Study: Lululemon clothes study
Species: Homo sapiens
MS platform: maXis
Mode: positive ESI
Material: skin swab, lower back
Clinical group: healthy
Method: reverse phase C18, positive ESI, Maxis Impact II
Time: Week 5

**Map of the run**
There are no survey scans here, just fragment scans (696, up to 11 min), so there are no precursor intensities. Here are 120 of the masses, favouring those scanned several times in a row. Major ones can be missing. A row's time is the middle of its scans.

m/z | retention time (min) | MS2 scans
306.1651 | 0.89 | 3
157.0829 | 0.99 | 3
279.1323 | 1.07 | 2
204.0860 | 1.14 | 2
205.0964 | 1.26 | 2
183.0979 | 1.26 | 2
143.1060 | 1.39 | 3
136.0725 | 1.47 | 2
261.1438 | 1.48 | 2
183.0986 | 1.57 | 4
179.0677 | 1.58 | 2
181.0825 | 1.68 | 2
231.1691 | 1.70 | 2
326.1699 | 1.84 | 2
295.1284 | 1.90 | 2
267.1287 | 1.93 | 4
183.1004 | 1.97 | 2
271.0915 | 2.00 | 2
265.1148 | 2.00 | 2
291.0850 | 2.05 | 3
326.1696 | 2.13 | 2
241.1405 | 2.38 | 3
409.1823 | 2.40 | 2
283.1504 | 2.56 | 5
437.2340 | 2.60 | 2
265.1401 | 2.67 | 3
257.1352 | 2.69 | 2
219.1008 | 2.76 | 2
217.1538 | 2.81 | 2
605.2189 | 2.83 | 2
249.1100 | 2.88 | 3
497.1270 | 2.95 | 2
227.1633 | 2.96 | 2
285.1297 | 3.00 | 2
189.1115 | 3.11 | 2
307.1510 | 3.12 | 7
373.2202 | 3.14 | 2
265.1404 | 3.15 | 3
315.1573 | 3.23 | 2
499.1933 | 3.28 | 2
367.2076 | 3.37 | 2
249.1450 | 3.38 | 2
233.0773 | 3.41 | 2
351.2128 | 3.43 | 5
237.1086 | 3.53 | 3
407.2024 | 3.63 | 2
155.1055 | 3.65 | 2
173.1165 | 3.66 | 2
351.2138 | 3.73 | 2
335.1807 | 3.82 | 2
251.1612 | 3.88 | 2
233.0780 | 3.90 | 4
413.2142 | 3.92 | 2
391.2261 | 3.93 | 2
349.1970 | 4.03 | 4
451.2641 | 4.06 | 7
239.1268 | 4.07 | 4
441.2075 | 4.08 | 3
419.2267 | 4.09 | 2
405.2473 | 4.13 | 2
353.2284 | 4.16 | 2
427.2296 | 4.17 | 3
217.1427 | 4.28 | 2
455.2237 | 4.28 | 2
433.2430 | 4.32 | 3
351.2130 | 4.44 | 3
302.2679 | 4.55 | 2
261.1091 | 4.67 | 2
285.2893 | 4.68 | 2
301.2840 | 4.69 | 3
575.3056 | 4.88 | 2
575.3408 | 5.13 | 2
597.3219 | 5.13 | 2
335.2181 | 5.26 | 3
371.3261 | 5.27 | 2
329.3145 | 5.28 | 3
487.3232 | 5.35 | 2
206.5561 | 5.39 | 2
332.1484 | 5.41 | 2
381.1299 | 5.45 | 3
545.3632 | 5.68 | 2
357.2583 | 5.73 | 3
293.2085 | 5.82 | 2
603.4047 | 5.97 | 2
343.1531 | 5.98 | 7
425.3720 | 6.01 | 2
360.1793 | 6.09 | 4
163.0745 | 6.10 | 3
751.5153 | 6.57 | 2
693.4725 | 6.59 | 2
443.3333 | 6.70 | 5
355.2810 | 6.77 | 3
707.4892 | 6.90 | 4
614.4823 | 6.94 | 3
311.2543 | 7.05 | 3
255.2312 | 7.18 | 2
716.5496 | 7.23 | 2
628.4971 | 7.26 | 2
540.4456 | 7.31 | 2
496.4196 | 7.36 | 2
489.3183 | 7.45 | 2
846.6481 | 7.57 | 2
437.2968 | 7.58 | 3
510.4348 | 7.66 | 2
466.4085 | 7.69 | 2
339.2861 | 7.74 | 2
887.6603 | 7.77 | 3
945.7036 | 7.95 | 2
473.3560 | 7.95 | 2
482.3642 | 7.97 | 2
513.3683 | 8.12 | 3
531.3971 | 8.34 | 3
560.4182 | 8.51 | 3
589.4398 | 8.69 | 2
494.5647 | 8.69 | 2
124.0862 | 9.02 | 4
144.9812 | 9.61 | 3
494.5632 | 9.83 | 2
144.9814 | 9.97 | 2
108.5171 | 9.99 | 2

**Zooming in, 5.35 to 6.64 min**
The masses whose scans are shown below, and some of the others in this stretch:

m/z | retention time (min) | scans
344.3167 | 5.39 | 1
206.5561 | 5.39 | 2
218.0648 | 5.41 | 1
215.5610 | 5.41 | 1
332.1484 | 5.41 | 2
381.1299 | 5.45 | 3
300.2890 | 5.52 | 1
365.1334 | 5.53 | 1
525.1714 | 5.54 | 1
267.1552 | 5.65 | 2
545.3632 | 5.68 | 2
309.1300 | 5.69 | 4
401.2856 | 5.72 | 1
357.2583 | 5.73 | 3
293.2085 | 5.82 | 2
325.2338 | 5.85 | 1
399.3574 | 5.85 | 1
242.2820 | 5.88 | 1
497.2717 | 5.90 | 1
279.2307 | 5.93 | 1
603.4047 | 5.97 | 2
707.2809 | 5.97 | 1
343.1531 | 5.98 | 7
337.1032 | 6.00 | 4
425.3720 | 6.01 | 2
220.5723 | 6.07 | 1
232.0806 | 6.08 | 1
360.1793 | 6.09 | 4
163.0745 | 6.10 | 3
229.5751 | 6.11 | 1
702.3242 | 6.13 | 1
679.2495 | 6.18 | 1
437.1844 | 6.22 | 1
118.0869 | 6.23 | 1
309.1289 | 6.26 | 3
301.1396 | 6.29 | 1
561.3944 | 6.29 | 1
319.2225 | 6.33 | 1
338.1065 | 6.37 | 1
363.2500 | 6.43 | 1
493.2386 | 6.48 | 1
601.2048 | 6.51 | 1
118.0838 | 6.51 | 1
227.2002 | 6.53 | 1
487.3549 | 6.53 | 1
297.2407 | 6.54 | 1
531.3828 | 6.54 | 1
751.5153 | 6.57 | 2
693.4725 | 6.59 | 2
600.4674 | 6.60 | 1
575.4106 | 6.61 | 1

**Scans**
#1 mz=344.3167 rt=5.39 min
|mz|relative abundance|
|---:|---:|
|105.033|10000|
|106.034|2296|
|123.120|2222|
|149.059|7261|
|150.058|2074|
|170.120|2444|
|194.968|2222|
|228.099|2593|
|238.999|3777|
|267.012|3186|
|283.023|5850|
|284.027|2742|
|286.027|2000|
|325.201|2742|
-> Tentative composition C20H42NO3+. Much of the strong signal is not assigned to this ion.

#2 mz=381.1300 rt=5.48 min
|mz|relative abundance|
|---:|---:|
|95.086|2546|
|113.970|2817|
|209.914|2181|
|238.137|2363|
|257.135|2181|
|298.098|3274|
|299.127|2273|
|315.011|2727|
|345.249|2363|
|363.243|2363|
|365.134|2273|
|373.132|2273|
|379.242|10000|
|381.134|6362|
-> Tentative composition C20H22NaO6+. Another ion of the same compound would help confirm this. Much of the strong signal is not assigned to this ion.

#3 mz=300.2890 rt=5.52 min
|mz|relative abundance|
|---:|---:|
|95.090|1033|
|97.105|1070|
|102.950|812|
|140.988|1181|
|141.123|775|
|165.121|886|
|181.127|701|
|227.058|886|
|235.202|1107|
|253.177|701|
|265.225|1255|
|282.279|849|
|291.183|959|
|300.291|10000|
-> Tentative composition C18H38NO2+.

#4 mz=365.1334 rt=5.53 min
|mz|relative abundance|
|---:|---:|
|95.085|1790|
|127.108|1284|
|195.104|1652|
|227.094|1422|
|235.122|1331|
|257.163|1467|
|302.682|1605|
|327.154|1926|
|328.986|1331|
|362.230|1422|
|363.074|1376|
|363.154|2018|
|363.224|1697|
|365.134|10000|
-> Tentative composition C20H22NaO5+. Another ion of the same compound would help confirm this. Much of the strong signal is not assigned to this ion.

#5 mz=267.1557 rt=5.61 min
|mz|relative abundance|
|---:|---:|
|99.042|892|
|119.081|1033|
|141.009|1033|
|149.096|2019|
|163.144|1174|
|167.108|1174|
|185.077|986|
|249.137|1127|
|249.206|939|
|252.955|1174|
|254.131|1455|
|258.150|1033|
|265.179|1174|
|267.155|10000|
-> Tentative composition C13H24NaO4+. Another ion of the same compound would help confirm this.

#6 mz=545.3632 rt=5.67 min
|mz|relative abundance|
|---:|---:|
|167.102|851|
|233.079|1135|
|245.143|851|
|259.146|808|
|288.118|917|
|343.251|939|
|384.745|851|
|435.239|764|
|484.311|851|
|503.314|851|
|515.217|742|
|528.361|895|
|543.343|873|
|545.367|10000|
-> Composition C27H54NaO9+; not identified further. Another ion of the same compound would help confirm this.

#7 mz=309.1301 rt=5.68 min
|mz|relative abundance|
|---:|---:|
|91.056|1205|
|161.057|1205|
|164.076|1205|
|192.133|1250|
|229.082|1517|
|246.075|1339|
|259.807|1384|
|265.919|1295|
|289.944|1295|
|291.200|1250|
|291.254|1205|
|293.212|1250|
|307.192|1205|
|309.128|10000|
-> Tentative composition C14H22NaO6+. Another ion of the same compound would help confirm this.

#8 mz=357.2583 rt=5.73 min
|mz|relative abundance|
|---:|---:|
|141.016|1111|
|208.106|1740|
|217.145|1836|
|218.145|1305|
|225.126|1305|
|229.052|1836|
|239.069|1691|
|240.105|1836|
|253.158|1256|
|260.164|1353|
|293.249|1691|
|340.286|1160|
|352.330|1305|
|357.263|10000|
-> Tentative composition C18H38NaO5+. Another ion of the same compound would help confirm this. Much of the strong signal is not assigned to this ion.

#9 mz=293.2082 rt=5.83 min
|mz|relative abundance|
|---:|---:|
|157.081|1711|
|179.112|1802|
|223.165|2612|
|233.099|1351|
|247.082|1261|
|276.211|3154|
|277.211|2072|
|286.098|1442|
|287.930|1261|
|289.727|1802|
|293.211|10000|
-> Tentative composition C18H29O3+. A better scan would help confirm this.

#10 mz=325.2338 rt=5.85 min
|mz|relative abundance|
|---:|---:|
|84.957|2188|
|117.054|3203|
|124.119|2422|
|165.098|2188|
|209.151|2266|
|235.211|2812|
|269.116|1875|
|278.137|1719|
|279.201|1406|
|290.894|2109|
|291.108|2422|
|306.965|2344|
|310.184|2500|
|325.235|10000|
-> Tentative composition C17H34NaO4+. Another ion of the same compound would help confirm this. Much of the strong signal is not assigned to this ion.

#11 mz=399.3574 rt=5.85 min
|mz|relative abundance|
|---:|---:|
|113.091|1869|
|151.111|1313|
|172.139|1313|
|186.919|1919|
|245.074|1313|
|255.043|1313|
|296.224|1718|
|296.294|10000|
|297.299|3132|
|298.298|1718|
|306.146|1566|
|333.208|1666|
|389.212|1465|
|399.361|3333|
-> Tentative composition C23H47N2O3+.

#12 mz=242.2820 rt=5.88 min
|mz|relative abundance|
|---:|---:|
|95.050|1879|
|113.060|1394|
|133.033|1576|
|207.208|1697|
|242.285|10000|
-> Tentative composition C16H36N+. A better scan would help confirm this.

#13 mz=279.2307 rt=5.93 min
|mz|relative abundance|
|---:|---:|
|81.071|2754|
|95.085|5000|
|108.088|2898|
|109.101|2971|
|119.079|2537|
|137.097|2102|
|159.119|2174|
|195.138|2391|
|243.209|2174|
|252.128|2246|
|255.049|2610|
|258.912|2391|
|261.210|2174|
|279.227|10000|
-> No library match. Formula: undetermined. Neutral losses: 2 H2O to 243.209. By mass alone: 81.071 C6H9+.

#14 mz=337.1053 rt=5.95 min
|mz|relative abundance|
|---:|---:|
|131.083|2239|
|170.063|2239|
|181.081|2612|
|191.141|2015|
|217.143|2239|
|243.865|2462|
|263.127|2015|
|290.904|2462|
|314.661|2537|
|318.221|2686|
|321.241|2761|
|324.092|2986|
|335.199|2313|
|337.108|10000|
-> Tentative composition C18H18NaO5+. Another ion of the same compound would help confirm this. Much of the strong signal is not assigned to this ion.

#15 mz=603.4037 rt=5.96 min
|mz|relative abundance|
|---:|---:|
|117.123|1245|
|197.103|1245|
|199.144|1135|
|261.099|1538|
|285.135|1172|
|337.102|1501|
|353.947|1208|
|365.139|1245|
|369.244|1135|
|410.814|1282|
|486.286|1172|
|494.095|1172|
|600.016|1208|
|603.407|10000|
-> Composition C30H60NaO10+; not identified further. Another ion of the same compound would help confirm this.

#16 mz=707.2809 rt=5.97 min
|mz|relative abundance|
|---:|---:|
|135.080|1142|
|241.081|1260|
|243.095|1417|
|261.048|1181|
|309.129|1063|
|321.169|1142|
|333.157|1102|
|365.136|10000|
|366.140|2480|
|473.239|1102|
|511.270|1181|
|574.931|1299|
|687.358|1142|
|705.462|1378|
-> [2M+Na]+ of C20H22O5; probably Di(propylene glycol) dibenzoate, CC(COCC(C)OC(=O)c1ccccc1)OC(=O)c1ccccc1 or a near isomer. Another ion of the same compound would help confirm this. Confidence 0.71.
Annotated peaks:
333.157: C15H25O8+
135.080: C9H11O+

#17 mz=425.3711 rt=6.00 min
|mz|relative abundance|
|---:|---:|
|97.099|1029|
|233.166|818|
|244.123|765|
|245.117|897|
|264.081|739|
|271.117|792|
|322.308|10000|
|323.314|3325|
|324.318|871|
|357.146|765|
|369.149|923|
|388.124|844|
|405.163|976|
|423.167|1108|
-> C25H49N2O3+; most likely C25H48N2O3 as [M+H]+. No structure assigned. A better scan would help confirm this. Confidence 0.73.
Ranked candidates:
CCCCCCCCC=CCCCCCCCC(=O)NCCC[N+](C)(C)CC(=O)[O-] as [M+H]+: 32%
CCCCCCCCC=CCCCCCCCC(=O)NCCC[N+](C)(C)CC(=O)O as [M]+: 11%
not listed: 57%
Annotated peaks:
322.308: C21H40NO+
233.166: C14H21N2O+

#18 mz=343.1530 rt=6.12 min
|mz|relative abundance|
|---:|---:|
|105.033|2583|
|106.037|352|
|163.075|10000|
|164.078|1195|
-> Comes out with scan 16, and together they fit one molecule, C20H22O5, as [2M+Na]+ there and [M+H]+ here. [M+H]+ of C20H22O5; probably Di(propylene glycol) dibenzoate, CC(COCC(C)OC(=O)c1ccccc1)OC(=O)c1ccccc1 or a near isomer. A better scan would help confirm this. Confidence 0.70.
Ranked candidates for C20H22O5 [M+H]+:
Di(propylene glycol) dibenzoate, CC(COCC(C)OC(=O)c1ccccc1)OC(=O)c1ccccc1: 44%
3-(3-benzoyloxypropoxy)propyl benzoate, O=C(OCCCOCCCOC(=O)c1ccccc1)c1ccccc1: 8%
2-(2-benzoyloxypropoxy)propyl benzoate, CC(COC(=O)c1ccccc1)OCC(C)OC(=O)c1ccccc1: 7%
not listed: 41%
Annotated peaks:
163.075: C10H11O2+
105.033: C7H5O+

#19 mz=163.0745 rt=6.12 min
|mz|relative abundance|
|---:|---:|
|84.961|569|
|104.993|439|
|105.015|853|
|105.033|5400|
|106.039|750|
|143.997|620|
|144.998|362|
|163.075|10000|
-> C10H11O2+; most likely C10H10O2 as [M+H]+. No structure assigned. Confidence 0.86.
Ranked candidates for C10H10O2 [M+H]+:
Benzoylacetone, CC(=O)CC(=O)c1ccccc1: 39%
Allyl benzoate, C=CCOC(=O)c1ccccc1: 16%
not listed: 45%
Annotated peaks:
163.075: precursor
105.033: C7H5O+ loss of C3H6O

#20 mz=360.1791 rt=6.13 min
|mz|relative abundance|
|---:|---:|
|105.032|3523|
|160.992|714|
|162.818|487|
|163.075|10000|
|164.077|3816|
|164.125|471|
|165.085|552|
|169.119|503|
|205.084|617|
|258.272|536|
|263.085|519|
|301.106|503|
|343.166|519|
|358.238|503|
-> Composition C20H26NO5+; not identified further. A better scan would help confirm this. Confidence 0.91.
Annotated peaks:
301.106: C17H17O5+ loss of C3H9N
163.075: C10H11O2+
105.032: C7H5O+

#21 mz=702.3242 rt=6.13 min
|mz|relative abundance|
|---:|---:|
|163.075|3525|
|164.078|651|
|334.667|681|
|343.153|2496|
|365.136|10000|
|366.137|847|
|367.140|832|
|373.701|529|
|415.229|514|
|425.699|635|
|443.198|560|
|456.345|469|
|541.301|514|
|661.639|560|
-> Tentative composition C40H48NO10+. Another ion of the same compound would help confirm this. Confidence 0.61.
Annotated peaks:
367.140: C18H23O8+
343.153: C20H23O5+
163.075: C10H11O2+

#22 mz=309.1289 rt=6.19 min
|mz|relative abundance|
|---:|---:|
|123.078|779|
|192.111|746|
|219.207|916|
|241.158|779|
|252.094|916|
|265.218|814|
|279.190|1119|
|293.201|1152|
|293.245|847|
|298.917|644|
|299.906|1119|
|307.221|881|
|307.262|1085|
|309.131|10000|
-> Composition C14H22NaO6+; not identified further. Another ion of the same compound would help confirm this.

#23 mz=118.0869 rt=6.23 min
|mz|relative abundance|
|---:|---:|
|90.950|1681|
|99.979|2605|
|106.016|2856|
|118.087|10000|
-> Tentative composition C5H12NO2+.

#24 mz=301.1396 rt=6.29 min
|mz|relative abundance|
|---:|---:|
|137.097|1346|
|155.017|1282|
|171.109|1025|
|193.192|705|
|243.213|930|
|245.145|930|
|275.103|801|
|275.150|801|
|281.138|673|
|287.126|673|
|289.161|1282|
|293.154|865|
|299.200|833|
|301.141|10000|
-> Tentative composition C16H22NaO4+. A better scan would help confirm this.

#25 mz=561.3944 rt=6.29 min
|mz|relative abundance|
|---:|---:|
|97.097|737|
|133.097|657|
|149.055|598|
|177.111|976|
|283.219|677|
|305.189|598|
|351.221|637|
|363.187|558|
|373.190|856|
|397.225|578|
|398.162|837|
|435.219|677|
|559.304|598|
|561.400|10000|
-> Composition C28H58NaO9+; not identified further. Another ion of the same compound would help confirm this.

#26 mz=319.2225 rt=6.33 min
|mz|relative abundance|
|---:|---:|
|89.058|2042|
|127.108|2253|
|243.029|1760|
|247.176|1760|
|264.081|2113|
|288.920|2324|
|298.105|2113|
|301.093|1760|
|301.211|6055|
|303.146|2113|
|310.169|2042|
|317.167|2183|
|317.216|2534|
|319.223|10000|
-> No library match. Formula: undetermined. Neutral losses: H2O to 301.211. By mass alone: 89.058 C4H9O2+.

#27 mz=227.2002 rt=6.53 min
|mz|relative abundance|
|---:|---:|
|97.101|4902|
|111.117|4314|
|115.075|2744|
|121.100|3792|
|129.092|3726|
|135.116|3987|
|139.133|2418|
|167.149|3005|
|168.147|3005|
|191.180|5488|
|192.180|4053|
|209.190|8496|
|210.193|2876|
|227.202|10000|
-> Composition C14H27O2+; not identified further.

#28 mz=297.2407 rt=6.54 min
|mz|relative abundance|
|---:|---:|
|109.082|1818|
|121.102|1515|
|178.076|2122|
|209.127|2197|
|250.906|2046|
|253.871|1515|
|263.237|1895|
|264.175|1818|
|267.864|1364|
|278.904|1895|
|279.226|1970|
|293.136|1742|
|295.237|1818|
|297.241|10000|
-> Tentative composition C18H33O3+. A better scan would help confirm this. Much of the strong signal is not assigned to this ion.

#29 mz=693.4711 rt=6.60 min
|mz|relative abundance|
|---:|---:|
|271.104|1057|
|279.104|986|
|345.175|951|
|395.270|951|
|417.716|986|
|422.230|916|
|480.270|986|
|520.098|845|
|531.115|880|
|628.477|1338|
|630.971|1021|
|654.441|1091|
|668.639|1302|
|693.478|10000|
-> Tentative composition C34H70NaO12+. Another ion of the same compound would help confirm this.

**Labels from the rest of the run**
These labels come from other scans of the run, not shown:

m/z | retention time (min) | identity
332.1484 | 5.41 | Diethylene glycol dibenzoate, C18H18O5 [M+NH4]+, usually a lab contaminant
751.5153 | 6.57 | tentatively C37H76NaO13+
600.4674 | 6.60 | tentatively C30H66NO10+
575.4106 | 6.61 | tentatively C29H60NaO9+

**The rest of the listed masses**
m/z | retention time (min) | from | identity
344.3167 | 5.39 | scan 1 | tentatively C20H42NO3+ (the spectrum may be mixed)
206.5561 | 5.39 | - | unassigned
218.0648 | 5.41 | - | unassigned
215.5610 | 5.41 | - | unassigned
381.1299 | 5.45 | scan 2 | tentatively C20H22NaO6+ (the spectrum may be mixed)
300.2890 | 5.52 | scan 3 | tentatively C18H38NO2+
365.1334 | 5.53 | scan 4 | tentatively C20H22NaO5+ (the spectrum may be mixed)
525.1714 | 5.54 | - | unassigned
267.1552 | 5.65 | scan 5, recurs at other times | tentatively C13H24NaO4+ (perhaps background, or a peak's tail)
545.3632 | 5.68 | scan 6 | probably C27H54NaO9+
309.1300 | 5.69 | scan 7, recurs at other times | tentatively C14H22NaO6+ (perhaps background, or a peak's tail)
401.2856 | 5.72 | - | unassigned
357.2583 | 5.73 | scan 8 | tentatively C18H38NaO5+ (the spectrum may be mixed)
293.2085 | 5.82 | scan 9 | tentatively C18H29O3+
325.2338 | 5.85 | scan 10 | tentatively C17H34NaO4+ (the spectrum may be mixed)
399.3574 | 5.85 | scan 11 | tentatively C23H47N2O3+
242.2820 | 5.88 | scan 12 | tentatively C16H36N+
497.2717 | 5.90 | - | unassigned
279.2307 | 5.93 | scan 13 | unassigned
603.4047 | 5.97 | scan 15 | probably C30H60NaO10+
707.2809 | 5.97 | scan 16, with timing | probably [2M+Na]+ of the molecule that gives 343.1531 (likely Di(propylene glycol) dibenzoate or an isomer), usually a lab contaminant
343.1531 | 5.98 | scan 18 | likely Di(propylene glycol) dibenzoate or an isomer, C20H22O5 [M+H]+, usually a lab contaminant
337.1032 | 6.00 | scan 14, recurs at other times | tentatively C18H18NaO5+ (the spectrum may be mixed) (perhaps background, or a peak's tail)
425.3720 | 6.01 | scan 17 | probably C25H48N2O3 [M+H]+
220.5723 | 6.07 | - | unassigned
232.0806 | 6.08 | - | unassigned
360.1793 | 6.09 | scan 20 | probably C20H26NO5+
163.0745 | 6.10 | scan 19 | probably C10H10O2 [M+H]+
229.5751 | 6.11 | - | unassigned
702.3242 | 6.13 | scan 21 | tentatively C40H48NO10+
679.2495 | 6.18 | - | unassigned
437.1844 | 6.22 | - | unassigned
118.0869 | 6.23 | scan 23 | tentatively C5H12NO2+
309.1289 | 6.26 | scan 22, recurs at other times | probably C14H22NaO6+ (perhaps background, or a peak's tail)
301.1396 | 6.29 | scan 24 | tentatively C16H22NaO4+
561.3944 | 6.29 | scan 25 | probably C28H58NaO9+
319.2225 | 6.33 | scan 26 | unassigned
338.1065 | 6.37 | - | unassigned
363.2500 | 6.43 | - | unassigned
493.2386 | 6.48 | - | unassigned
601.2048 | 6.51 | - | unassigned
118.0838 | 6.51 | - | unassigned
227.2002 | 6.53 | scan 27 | probably C14H27O2+
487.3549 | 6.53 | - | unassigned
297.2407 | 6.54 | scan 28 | tentatively C18H33O3+ (the spectrum may be mixed)
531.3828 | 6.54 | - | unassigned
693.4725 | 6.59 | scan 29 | tentatively C34H70NaO12+

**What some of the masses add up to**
- At 5.98 min, 2 masses probably come from one molecule, likely Di(propylene glycol) dibenzoate or an isomer (C20H22O5), usually a lab contaminant: 343.1531 [M+H]+ and 707.2809 [2M+Na]+.